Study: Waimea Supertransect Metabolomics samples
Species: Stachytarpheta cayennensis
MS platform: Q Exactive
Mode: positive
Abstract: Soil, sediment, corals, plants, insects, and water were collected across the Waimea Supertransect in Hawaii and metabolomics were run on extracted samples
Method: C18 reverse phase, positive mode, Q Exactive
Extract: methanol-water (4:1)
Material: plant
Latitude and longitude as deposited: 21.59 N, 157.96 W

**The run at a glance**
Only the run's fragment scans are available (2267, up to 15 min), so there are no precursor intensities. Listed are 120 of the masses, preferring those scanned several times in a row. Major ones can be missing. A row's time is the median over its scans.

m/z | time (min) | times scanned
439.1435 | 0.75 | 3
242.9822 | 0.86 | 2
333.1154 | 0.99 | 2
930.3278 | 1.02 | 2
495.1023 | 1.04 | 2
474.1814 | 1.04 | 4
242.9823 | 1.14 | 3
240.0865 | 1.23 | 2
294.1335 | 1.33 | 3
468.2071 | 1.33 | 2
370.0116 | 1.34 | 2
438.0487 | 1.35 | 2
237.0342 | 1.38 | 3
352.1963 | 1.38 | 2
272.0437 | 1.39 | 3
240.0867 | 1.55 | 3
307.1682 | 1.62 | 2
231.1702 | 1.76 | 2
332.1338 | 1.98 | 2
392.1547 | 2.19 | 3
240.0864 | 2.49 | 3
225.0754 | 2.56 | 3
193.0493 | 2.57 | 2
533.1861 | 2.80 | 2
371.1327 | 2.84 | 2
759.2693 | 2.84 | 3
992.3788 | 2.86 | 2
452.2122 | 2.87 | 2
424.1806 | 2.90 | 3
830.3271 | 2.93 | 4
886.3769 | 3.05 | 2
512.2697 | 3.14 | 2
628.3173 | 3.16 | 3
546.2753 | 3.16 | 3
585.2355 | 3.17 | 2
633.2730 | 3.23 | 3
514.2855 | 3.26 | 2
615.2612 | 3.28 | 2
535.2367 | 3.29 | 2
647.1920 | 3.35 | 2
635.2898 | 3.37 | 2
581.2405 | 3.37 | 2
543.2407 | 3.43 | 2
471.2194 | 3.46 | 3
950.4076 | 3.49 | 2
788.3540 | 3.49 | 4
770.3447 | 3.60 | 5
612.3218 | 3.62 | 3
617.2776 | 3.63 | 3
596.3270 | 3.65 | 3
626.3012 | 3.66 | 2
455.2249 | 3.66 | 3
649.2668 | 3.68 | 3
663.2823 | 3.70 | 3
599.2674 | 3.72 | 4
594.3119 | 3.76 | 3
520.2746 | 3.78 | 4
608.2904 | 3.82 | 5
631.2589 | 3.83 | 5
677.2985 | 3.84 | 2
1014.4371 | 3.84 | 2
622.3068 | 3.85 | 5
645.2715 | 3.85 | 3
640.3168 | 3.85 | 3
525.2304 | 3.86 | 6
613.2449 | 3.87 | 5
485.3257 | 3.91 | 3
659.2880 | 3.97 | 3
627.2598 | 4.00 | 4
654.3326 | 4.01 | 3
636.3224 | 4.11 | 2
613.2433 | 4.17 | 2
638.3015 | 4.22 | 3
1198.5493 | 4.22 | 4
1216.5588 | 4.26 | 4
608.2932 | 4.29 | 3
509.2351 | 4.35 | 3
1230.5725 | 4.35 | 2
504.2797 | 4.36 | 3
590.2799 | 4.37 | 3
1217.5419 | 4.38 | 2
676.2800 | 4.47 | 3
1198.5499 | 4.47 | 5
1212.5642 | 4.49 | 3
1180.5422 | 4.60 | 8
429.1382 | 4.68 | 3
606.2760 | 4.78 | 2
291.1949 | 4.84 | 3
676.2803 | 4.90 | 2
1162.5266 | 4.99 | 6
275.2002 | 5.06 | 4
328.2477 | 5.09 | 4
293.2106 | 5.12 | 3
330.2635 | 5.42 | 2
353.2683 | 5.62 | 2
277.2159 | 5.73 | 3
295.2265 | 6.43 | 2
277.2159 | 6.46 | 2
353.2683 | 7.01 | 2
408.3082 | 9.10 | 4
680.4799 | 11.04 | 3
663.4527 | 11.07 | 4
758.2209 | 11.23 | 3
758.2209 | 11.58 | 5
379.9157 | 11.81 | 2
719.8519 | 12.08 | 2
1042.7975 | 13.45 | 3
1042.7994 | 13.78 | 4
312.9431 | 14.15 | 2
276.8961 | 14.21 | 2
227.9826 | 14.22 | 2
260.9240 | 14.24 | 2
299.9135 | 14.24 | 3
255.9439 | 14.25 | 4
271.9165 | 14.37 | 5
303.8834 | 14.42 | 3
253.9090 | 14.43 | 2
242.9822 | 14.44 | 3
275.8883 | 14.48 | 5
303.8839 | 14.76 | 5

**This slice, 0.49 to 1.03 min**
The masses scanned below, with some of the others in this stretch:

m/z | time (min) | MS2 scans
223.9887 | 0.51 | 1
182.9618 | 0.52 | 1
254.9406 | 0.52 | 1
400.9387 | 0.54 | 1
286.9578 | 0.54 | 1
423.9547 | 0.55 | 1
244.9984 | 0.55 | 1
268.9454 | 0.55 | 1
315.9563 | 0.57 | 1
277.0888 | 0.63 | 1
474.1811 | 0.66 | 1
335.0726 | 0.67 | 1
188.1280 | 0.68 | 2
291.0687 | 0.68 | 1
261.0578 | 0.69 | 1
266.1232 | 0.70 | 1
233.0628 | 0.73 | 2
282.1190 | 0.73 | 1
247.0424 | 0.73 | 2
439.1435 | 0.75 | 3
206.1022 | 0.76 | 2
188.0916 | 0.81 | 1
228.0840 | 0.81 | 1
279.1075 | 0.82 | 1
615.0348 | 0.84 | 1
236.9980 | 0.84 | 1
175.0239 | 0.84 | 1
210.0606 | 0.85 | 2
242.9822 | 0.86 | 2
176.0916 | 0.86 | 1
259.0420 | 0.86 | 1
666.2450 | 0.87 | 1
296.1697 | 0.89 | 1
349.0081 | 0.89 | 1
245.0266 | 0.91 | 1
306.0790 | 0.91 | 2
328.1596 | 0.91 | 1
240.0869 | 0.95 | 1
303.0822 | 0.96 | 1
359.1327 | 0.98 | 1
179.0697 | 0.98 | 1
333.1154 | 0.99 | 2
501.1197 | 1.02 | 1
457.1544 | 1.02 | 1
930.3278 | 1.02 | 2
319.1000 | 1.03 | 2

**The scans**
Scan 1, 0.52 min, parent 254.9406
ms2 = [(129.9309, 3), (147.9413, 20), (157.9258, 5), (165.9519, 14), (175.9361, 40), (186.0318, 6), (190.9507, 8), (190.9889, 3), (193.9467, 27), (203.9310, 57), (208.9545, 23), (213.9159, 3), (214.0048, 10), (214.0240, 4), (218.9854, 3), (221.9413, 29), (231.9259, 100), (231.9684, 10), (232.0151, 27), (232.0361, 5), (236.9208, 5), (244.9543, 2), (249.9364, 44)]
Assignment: Reads as inorganic or metal-containing ion.

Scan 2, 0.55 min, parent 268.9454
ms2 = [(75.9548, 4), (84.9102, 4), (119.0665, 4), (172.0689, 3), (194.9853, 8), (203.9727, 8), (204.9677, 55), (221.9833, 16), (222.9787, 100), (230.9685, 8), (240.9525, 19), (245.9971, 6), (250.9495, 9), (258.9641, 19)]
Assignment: Reads as inorganic or metal-containing ion.

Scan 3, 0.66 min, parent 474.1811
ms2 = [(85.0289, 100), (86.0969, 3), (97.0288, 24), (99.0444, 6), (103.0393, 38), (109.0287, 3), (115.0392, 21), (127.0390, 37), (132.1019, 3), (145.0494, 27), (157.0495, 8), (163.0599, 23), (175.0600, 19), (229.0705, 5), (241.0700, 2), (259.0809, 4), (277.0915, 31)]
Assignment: C17H32NO14+; most likely C17H28O14 as [M+NH4]+. No structure assigned.
Annotated peaks: 85.0289 = C4H5O2+ | 97.0288 = C5H5O2+ | 99.0444 = C5H7O2+ | 103.0393 = C4H7O3+ | 115.0392 = C5H7O3+ | 127.0390 = C6H7O3+ | 145.0494 = C6H9O4+ | 157.0495 = C7H9O4+ | 163.0599 = C6H11O5+ | 175.0600 = C7H11O5+ | 229.0705 = C10H13O6+ | 277.0915 = C11H17O8+

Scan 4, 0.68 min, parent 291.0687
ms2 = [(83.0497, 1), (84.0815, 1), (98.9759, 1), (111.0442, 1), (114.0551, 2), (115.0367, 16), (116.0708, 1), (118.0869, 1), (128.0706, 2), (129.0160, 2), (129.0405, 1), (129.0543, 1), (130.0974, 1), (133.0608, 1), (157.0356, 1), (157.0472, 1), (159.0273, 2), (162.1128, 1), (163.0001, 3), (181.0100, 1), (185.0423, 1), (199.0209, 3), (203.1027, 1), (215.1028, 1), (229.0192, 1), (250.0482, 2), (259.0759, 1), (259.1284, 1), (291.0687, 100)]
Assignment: C9H16NaO9+; most likely C9H16O9 as [M+Na]+. No structure assigned.
Candidates for C9H16O9 [M+Na]+, with the chance of each: O=C(O)C1OC(OCC(O)CO)C(O)C(O)C1O (in silico) 7% | O=C(O)C1OC(OC(CO)CO)C(O)C(O)C1O (in silico) 4% | not listed 89%
Annotated peaks: 83.0497 = C5H7O+ | 111.0442 = C6H7O2+ | 115.0367 = C3H8NaO3+ | 129.0160 = C3H6NaO4+ | 129.0543 = C6H9O3+ | 157.0472 = C5H10NaO4+ | 159.0273 = C4H8NaO5+ | 185.0423 = C6H10NaO5+ | 199.0209 = C6H8NaO6+ (loss of C3H8O3) | 291.0687 = C9H16NaO9+ precursor

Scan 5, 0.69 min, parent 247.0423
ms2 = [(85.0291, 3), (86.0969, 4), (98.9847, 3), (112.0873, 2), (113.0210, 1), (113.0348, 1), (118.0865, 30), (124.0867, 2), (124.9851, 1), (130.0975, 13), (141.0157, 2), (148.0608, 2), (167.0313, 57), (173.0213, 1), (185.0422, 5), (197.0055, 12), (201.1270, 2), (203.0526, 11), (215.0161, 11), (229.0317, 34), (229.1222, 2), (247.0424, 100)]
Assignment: C7H12NaO8+; most likely C7H12O8 as [M+Na]+. No structure assigned.
Annotated peaks: 85.0291 = C4H5O2+ | 167.0313 = C6H8NaO4+ (loss of CH4O4) | 185.0422 = C6H10NaO5+ (loss of CH2O3) | 203.0526 = C6H12NaO6+ (loss of CO2) | 215.0161 = C6H8NaO7+ (loss of CH4O) | 229.0317 = C7H10NaO7+ (loss of H2O) | 247.0424 = C7H12NaO8+ precursor

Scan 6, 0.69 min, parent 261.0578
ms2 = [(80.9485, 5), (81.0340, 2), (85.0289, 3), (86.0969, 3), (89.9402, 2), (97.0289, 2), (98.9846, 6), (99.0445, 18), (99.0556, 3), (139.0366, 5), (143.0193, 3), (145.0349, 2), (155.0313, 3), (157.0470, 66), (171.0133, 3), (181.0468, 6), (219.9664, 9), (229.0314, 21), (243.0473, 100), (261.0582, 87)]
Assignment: C8H14NaO8+; most likely C8H14O8 as [M+Na]+. No structure assigned.
Annotated peaks: 99.0445 = C5H7O2+ | 139.0366 = C5H8NaO3+ | 157.0470 = C5H10NaO4+ | 181.0468 = C7H10NaO4+ (loss of CH4O4) | 229.0314 = C7H10NaO7+ (loss of CH4O) | 243.0473 = C8H12NaO7+ (loss of H2O) | 261.0582 = C8H14NaO8+ precursor

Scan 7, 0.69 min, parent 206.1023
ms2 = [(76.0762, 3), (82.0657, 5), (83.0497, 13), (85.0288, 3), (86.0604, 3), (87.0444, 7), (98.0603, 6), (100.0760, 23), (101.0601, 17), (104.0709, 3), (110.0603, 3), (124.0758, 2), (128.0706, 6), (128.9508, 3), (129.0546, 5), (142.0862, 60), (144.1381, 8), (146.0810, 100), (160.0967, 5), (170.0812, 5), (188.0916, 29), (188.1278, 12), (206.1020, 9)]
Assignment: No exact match. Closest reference: Alaremycin 2, CC(=O)NC(C)C(=O)CCC(=O)O ([M+H]+ 188.0917), shifted by +18.0106 (+H2O). That gives C8H16NO5+. The link is tentative.
Annotated peaks: 76.0762 = C3H10NO+ | 82.0657 = C5H8N+ | 83.0497 = C5H7O+ | 86.0604 = C4H8NO+ | 87.0444 = C4H7O2+ | 98.0603 = C5H8NO+ | 100.0760 = C5H10NO+ | 101.0601 = C5H9O2+ | 104.0709 = C4H10NO2+ | 110.0603 = C6H8NO+ | 124.0758 = C7H10NO+ | 128.0706 = C6H10NO2+ (loss of C2H6O3) | 129.0546 = C6H9O3+ (loss of C2H7NO2) | 142.0862 = C7H12NO2+ (loss of CH2O2 + H2O) | 146.0810 = C6H12NO3+ (loss of C2H4O2) | 160.0967 = C7H14NO3+ (loss of CH2O2) | 170.0812 = C8H12NO3+ (loss of 2 H2O) | 188.0916 = C8H14NO4+ (loss of H2O) | 206.1020 = C8H16NO5+ precursor

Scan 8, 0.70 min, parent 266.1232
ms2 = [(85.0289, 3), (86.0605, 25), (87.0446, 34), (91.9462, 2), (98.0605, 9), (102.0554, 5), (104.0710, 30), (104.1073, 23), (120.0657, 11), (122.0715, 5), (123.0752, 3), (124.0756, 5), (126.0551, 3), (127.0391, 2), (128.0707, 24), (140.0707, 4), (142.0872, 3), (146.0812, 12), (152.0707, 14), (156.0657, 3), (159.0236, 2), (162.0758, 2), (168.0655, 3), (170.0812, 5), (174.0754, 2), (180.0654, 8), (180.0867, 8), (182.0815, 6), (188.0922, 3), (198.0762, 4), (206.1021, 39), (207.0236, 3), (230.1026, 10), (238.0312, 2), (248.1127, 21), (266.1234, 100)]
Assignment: Composition C10H20NO7+; not identified further.
Annotated peaks: 85.0289 = C4H5O2+ | 86.0605 = C4H8NO+ | 87.0446 = C4H7O2+ | 98.0605 = C5H8NO+ | 102.0554 = C4H8NO2+ | 104.0710 = C4H10NO2+ | 104.1073 = C5H14NO+ | 120.0657 = C4H10NO3+ | 124.0756 = C7H10NO+ | 126.0551 = C6H8NO2+ | 127.0391 = C6H7O3+ | 128.0707 = C6H10NO2+ | 140.0707 = C7H10NO2+ | 142.0872 = C7H12NO2+ | 146.0812 = C6H12NO3+ | 152.0707 = C8H10NO2+ | 156.0657 = C7H10NO3+ | 162.0758 = C6H12NO4+ | 168.0655 = C8H10NO3+ | 170.0812 = C8H12NO3+ | 174.0754 = C7H12NO4+ (loss of C3H8O3) | 180.0654 = C9H10NO3+ | 180.0867 = C6H14NO5+ (loss of C4H6O2) | 182.0815 = C9H12NO3+ | 188.0922 = C8H14NO4+ (loss of C2H6O3) | 198.0762 = C9H12NO4+ | 206.1021 = C8H16NO5+ (loss of C2H4O2) | 230.1026 = C10H16NO5+ (loss of 2 H2O) | 248.1127 = C10H18NO6+ (loss of H2O) | 266.1234 = C10H20NO7+ precursor

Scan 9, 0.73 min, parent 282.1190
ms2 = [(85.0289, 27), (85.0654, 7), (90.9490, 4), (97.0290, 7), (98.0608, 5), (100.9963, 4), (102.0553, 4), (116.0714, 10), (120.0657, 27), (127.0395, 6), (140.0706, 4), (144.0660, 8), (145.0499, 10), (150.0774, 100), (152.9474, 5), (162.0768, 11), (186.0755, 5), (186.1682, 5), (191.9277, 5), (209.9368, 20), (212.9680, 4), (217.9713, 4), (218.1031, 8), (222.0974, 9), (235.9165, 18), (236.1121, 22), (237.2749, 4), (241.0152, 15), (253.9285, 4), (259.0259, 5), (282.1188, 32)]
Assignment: Tentative composition C11H16N5O4+.
Annotated peaks: 85.0289 = C4H5O2+ | 85.0654 = C5H9O+ | 97.0290 = C5H5O2+ | 98.0608 = C5H8NO+ | 102.0553 = C4H8NO2+ | 116.0714 = C5H10NO2+ | 120.0657 = C4H10NO3+ | 127.0395 = C6H7O3+ | 140.0706 = C7H10NO2+ | 144.0660 = C6H10NO3+ | 145.0499 = C6H9O4+ | 150.0774 = C6H8N5+ | 186.0755 = C8H12NO4+ (loss of C3H4N4) | 218.1031 = C10H12N5O+ (loss of CH2O2 + H2O) | 282.1188 = C11H16N5O4+ precursor

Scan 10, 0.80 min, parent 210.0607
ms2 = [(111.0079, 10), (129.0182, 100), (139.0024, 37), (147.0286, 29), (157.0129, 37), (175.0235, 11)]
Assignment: [M+NH4]+ of Citric acid (C6H8O7); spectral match. O=C(O)CC(O)(CC(=O)O)C(=O)O. Belongs to Organic acids and derivatives / Carboxylic acids and derivatives.
Annotated peaks: 111.0079 = C5H3O3+ | 129.0182 = C5H5O4+ | 147.0286 = C5H7O5+ (loss of CH5NO2) | 157.0129 = C6H5O5+ (loss of 2 H2O + NH3) | 175.0235 = C6H7O6+ (loss of H2O + NH3)

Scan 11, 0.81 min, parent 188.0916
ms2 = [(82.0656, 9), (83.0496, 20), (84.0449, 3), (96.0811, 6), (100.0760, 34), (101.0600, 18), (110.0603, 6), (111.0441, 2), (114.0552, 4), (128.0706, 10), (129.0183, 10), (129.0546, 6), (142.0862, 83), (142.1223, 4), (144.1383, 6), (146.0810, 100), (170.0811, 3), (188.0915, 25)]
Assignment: Composition C8H14NO4+; not identified further.
Annotated peaks: 82.0656 = C5H8N+ | 83.0496 = C5H7O+ | 96.0811 = C6H10N+ (loss of C2H4O4) | 100.0760 = C5H10NO+ (loss of C3H4O3) | 101.0600 = C5H9O2+ (loss of C3H5NO2) | 110.0603 = C6H8NO+ (loss of C2H6O3) | 114.0552 = C5H8NO2+ (loss of C3H6O2) | 128.0706 = C6H10NO2+ (loss of C2H4O2) | 129.0183 = C5H5O4+ (loss of C3H9N) | 129.0546 = C6H9O3+ (loss of C2H5NO) | 142.0862 = C7H12NO2+ (loss of CH2O2) | 146.0810 = C6H12NO3+ (loss of C2H2O) | 188.0915 = C8H14NO4+ precursor

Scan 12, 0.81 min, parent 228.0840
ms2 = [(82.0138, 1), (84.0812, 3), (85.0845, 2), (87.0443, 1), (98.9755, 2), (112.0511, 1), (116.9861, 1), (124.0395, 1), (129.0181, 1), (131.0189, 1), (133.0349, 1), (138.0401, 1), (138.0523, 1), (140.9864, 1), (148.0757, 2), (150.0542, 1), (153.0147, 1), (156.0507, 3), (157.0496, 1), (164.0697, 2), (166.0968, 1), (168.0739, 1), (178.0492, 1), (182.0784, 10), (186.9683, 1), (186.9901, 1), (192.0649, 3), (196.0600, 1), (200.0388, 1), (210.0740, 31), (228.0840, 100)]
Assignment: C8H15NNaO5+; most likely C8H15NO5 as [M+Na]+. No structure assigned. Class: Carboxylic acids and derivatives.
Candidates for C8H15NO5 [M+Na]+, with the chance of each: 2-(2-hydroxypropylamino)pentanedioic acid, CC(O)CNC(CCC(=O)O)C(=O)O 29% | CC(CO)NC(CCC(=O)O)C(=O)O 23% | not listed 48%
Annotated peaks: 84.0812 = C5H10N+ | 150.0542 = C8H8NO2+ | 182.0784 = C7H13NNaO3+ (loss of CH2O2) | 210.0740 = C8H13NNaO4+ (loss of H2O) | 228.0840 = C8H15NNaO5+ precursor

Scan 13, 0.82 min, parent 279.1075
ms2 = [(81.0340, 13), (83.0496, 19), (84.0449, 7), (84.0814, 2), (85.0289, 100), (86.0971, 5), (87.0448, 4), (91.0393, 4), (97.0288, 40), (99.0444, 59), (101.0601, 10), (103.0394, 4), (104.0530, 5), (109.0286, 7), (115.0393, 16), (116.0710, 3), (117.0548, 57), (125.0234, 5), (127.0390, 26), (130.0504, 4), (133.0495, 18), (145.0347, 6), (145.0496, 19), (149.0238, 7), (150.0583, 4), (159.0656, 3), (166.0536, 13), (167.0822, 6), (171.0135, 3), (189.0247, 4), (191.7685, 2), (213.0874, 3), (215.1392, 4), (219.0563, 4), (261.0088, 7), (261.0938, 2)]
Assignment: C11H19O8+; most likely C11H18O8 as [M+H]+. No structure assigned.
Annotated peaks: 81.0340 = C5H5O+ | 83.0496 = C5H7O+ | 85.0289 = C4H5O2+ | 97.0288 = C5H5O2+ | 99.0444 = C5H7O2+ | 101.0601 = C5H9O2+ | 109.0286 = C6H5O2+ | 115.0393 = C5H7O3+ | 117.0548 = C5H9O3+ | 125.0234 = C6H5O3+ | 127.0390 = C6H7O3+ | 133.0495 = C5H9O4+ | 145.0496 = C6H9O4+ | 149.0238 = C8H5O3+

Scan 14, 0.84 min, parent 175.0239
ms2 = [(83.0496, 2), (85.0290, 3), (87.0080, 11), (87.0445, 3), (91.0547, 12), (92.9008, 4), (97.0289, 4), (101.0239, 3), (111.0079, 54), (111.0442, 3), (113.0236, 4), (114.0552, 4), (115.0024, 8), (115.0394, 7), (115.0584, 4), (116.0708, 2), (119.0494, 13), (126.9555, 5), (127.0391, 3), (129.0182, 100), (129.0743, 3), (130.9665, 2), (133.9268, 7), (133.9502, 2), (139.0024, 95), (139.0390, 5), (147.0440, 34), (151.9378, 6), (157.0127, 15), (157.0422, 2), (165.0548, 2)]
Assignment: Comes out with scan 10, and together they fit one molecule, C6H8O7, as [M+NH4]+ there and [M+H-H2O]+ here. The ion is then C6H7O6+.
Annotated peaks: 87.0080 = C3H3O3+ (loss of C3H4O3) | 97.0289 = C5H5O2+ (loss of CH2O4) | 111.0079 = C5H3O3+ (loss of CH2O2 + H2O) | 115.0024 = C4H3O4+ (loss of C2H4O2) | 129.0182 = C5H5O4+ (loss of CH2O2) | 157.0127 = C6H5O5+ (loss of H2O)

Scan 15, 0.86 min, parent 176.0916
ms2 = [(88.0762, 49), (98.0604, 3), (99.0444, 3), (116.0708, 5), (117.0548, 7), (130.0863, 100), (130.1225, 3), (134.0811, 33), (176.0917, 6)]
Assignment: C7H14NO4+; most likely C7H13NO4 as [M+H]+. No structure assigned.
Annotated peaks: 88.0762 = C4H10NO+ (loss of C3H4O3) | 116.0708 = C5H10NO2+ (loss of C2H4O2) | 117.0548 = C5H9O3+ (loss of C2H5NO) | 130.0863 = C6H12NO2+ (loss of CH2O2) | 134.0811 = C5H12NO3+ (loss of C2H2O) | 176.0917 = C7H14NO4+ precursor

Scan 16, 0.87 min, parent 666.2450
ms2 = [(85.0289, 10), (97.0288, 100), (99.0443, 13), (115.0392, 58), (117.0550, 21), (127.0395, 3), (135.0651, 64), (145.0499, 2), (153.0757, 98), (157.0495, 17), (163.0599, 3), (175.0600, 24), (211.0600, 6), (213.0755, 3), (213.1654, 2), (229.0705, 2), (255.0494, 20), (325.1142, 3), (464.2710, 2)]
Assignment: C24H44NO20+; most likely C24H40O20 as [M+NH4]+. No structure assigned. Class: Organooxygen compounds.
Annotated peaks: 85.0289 = C4H5O2+ | 97.0288 = C5H5O2+ | 99.0443 = C5H7O2+ | 115.0392 = C5H7O3+ | 117.0550 = C5H9O3+ | 135.0651 = C5H11O4+ | 153.0757 = C5H13O5+ | 157.0495 = C7H9O4+ | 175.0600 = C7H11O5+ | 211.0600 = C10H11O5+ | 255.0494 = C11H11O7+

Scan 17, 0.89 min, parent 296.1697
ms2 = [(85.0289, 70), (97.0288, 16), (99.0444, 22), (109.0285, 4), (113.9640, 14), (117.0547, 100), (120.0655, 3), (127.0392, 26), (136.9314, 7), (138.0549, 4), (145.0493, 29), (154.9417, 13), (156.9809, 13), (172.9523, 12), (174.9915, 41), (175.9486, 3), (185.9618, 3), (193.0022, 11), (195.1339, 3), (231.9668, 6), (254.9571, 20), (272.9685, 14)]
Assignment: Low-mass fragments fit 117.0547 C5H9O3+, 99.0444 C5H7O2+, 97.0288 C5H5O2+, 85.0289 C4H5O2+.

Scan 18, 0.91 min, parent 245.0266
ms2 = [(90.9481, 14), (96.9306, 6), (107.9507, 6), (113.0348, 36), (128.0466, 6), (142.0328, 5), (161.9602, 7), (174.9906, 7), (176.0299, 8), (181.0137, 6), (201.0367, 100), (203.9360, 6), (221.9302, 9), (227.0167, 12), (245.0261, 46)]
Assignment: Composition C7H10NaO8+; not identified further. This ion alone may not settle the call.
Annotated peaks: 201.0367 = C6H10NaO6+ (loss of CO2) | 227.0167 = C7H8NaO7+ (loss of H2O) | 245.0261 = C7H10NaO8+ precursor

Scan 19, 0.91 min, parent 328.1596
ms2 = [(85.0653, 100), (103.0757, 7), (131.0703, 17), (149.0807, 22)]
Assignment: C12H26NO9+; most likely C12H22O9 as [M+NH4]+. No structure assigned.
Annotated peaks: 85.0653 = C5H9O+ | 103.0757 = C5H11O2+ | 131.0703 = C6H11O3+ | 149.0807 = C6H13O4+

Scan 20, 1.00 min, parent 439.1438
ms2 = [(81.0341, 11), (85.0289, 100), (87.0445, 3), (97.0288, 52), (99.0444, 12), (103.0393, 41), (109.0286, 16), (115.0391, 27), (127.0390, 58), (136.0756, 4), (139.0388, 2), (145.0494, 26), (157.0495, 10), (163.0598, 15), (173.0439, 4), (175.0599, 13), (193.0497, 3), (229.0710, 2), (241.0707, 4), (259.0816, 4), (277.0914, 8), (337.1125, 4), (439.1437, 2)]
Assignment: Tentative composition C17H27O13+.
Annotated peaks: 81.0341 = C5H5O+ | 85.0289 = C4H5O2+ | 97.0288 = C5H5O2+ | 99.0444 = C5H7O2+ | 103.0393 = C4H7O3+ | 109.0286 = C6H5O2+ | 115.0391 = C5H7O3+ | 127.0390 = C6H7O3+ | 145.0494 = C6H9O4+ | 157.0495 = C7H9O4+ | 163.0598 = C6H11O5+ | 173.0439 = C7H9O5+ | 175.0599 = C7H11O5+ | 241.0707 = C11H13O6+ | 277.0914 = C11H17O8+ | 337.1125 = C13H21O10+ | 439.1437 = C17H27O13+ precursor

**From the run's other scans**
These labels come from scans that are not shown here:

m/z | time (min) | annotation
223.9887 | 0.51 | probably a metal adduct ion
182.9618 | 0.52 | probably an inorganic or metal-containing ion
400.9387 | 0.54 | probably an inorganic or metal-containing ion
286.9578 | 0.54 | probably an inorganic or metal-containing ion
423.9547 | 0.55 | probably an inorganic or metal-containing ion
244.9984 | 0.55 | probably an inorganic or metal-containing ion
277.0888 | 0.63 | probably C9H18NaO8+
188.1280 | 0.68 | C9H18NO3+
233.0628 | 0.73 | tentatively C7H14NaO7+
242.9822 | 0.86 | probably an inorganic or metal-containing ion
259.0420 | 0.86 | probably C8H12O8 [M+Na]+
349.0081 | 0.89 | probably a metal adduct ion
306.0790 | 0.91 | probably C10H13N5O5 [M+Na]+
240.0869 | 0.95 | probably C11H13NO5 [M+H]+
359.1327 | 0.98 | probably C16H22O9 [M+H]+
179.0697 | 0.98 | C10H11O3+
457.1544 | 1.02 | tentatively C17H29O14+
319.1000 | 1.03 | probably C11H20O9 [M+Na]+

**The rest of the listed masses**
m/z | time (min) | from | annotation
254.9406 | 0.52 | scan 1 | probably an inorganic or metal-containing ion
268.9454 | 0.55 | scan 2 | probably an inorganic or metal-containing ion
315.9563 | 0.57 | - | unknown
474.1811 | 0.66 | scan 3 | probably C17H28O14 [M+NH4]+
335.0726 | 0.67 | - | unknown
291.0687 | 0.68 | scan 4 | probably C9H16O9 [M+Na]+
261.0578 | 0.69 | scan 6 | probably C8H14O8 [M+Na]+
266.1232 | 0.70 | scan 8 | C10H20NO7+
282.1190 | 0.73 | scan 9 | tentatively C11H16N5O4+
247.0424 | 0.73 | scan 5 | probably C7H12O8 [M+Na]+
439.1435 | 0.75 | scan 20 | tentatively C17H27O13+
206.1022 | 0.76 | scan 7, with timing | probably [M+H]+ of the molecule that gives 228.0840 (C8H15NO5)
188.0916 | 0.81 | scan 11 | C8H14NO4+
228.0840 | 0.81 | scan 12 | probably C8H15NO5 [M+Na]+
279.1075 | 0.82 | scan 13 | probably C11H18O8 [M+H]+
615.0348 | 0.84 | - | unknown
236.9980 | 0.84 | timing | probably [M+2Na-H]+ of the molecule that gives 210.0606 (putatively Citric acid)
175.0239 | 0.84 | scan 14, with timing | probably [M+H-H2O]+ of the molecule that gives 210.0606 (putatively Citric acid)
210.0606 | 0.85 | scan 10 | putatively Citric acid, C6H8O7 [M+NH4]+
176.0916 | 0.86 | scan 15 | probably C7H13NO4 [M+H]+
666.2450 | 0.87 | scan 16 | probably C24H40O20 [M+NH4]+
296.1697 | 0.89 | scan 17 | unknown
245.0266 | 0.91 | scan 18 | probably C7H10NaO8+
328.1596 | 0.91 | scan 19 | probably C12H22O9 [M+NH4]+
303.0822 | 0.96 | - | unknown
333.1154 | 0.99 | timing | probably [M+Na]+ of the molecule that gives 328.1596 (C12H22O9)
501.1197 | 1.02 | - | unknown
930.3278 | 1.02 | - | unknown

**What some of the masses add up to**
- At 0.81 min, 2 masses probably come from one molecule, C8H15NO5: 228.0840 [M+Na]+ and 206.1022 [M+H]+.
- At 0.85 min, 3 masses probably come from one molecule, putatively Citric acid (C6H8O7): 210.0606 [M+NH4]+, 175.0239 [M+H-H2O]+ and 236.9980 [M+2Na-H]+.
- At 0.91 min, 2 masses probably come from one molecule, C12H22O9: 328.1596 [M+NH4]+ and 333.1154 [M+Na]+.